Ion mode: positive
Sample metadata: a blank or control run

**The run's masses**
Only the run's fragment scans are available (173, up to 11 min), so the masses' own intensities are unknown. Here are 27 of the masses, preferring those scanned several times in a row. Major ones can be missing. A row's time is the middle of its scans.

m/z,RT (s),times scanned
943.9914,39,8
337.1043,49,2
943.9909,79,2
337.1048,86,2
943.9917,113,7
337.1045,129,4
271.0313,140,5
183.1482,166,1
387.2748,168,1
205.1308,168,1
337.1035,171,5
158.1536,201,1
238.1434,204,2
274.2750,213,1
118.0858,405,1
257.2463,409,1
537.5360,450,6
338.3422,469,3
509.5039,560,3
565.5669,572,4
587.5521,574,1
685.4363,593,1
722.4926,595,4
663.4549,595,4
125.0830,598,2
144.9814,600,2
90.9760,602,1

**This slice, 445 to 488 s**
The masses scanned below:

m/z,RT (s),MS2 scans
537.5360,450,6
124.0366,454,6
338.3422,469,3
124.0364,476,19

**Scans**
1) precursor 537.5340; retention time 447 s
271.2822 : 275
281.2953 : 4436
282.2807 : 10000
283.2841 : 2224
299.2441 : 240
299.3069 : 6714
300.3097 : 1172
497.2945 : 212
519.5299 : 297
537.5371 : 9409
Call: [M+H]+ of C34H68N2O2; a weak lead is N-[2-(hexadecanoylamino)ethyl]hexadecanamide, CCCCCCCCCCCCCCCC(=O)NCCNC(=O)CCCCCCCCCCCCCCC or something close to it. Estimated probability 0.66. Likely class: Fatty Acyls.
Peaks:
281.2953 C18H37N2+
282.2807 C18H36NO+
299.3069 C18H39N2O+
537.5371 C34H69N2O2+ precursor

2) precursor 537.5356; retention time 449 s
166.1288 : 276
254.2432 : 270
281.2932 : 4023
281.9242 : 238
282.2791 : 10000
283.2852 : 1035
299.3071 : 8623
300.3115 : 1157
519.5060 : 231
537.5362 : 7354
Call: [M+H]+ of C34H68N2O2; a weak lead is N-[2-(hexadecanoylamino)ethyl]hexadecanamide, CCCCCCCCCCCCCCCC(=O)NCCNC(=O)CCCCCCCCCCCCCCC or something close to it. Estimated probability 0.66. Likely class: Fatty Acyls.
Peaks:
281.2932 C18H37N2+
282.2791 C18H36NO+
299.3071 C18H39N2O+
537.5362 C34H69N2O2+ precursor

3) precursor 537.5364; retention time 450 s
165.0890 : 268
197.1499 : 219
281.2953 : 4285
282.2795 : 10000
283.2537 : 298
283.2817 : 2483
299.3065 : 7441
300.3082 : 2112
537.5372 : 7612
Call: [M+H]+ of C34H68N2O2; a weak lead is N-[2-(hexadecanoylamino)ethyl]hexadecanamide, CCCCCCCCCCCCCCCC(=O)NCCNC(=O)CCCCCCCCCCCCCCC or something close to it. Estimated probability 0.67.
Peaks:
281.2953 C18H37N2+
282.2795 C18H36NO+
299.3065 C18H39N2O+
537.5372 C34H69N2O2+ precursor

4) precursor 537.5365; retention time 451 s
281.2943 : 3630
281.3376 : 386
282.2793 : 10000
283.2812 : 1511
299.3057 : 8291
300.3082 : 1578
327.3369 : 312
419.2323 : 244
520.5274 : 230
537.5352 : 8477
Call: [M+H]+ of C34H68N2O2; a weak lead is N-[2-(hexadecanoylamino)ethyl]hexadecanamide, CCCCCCCCCCCCCCCC(=O)NCCNC(=O)CCCCCCCCCCCCCCC or something close to it. Estimated probability 0.66. Likely class: Fatty Acyls.
Peaks:
281.2943 C18H37N2+
282.2793 C18H36NO+
299.3057 C18H39N2O+
537.5352 C34H69N2O2+ precursor

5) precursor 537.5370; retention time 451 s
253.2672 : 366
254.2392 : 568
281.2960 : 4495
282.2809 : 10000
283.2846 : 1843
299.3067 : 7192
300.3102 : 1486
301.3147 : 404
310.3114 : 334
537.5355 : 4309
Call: Composition C34H69N2O2+; not identified further. A better scan would help confirm this.

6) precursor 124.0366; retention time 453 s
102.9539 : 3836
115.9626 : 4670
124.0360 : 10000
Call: Best ion formula, uncertain: C6H6NO2+.

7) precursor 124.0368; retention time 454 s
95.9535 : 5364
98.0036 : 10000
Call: Best ion formula, uncertain: C4H7NNaO2+. A better scan would help confirm this.

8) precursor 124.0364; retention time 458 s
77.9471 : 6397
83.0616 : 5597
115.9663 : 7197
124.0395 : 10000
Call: Best ion formula, uncertain: C4H7NNaO2+. A better scan would help confirm this.

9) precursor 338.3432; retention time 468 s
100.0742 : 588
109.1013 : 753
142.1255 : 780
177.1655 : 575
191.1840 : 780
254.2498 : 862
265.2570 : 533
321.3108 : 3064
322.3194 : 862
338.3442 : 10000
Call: Low-mass fragments fit 109.1013 C8H13+. No formula scored well. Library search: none.

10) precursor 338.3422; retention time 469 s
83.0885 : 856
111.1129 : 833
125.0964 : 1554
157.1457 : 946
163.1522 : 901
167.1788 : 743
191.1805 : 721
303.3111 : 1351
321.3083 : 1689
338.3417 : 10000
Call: Composition C22H44NO+; not identified further. A better scan would help confirm this.

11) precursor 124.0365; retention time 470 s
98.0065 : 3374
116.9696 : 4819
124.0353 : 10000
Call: Best ion formula, uncertain: C4H7NNaO2+. A better scan would help confirm this.

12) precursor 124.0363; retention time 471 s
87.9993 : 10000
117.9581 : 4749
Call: Best ion formula, uncertain: C4H7NNaO2+. A better scan would help confirm this.

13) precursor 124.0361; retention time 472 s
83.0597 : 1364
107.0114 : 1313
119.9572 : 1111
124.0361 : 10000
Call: Best ion formula, uncertain: C4H7NNaO2+. A better scan would help confirm this.

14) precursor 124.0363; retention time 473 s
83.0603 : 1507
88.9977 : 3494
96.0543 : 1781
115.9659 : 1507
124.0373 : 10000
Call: Best ion formula, uncertain: C4H7NNaO2+. A better scan would help confirm this.

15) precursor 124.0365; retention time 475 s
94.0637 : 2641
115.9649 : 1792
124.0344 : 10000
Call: Best ion formula, uncertain: C4H7NNaO2+. A better scan would help confirm this.

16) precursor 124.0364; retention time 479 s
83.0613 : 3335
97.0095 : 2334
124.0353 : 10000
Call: Best ion formula, uncertain: C4H7NNaO2+. A better scan would help confirm this.

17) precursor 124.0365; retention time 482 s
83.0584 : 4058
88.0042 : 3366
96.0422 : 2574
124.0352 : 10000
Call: Best ion formula, uncertain: C4H7NNaO2+. A better scan would help confirm this.

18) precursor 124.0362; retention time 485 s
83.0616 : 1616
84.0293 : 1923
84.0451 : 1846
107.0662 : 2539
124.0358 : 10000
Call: Best ion formula, uncertain: C4H7NNaO2+. A better scan would help confirm this.

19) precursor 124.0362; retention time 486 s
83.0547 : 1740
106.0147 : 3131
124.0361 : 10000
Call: Best ion formula, uncertain: C4H7NNaO2+. A better scan would help confirm this.

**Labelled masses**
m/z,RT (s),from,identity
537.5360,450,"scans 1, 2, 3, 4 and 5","tentatively N-[2-(hexadecanoylamino)ethyl]hexadecanamide or an isomer, C34H68N2O2 [M+H]+, usually a lab contaminant"
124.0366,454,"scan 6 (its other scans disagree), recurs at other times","tentatively C6H6NO2+ (perhaps background, or a peak's tail)"
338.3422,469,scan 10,probably C22H44NO+
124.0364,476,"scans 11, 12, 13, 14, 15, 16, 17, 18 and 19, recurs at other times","tentatively C4H7NNaO2+ (perhaps background, or a peak's tail)"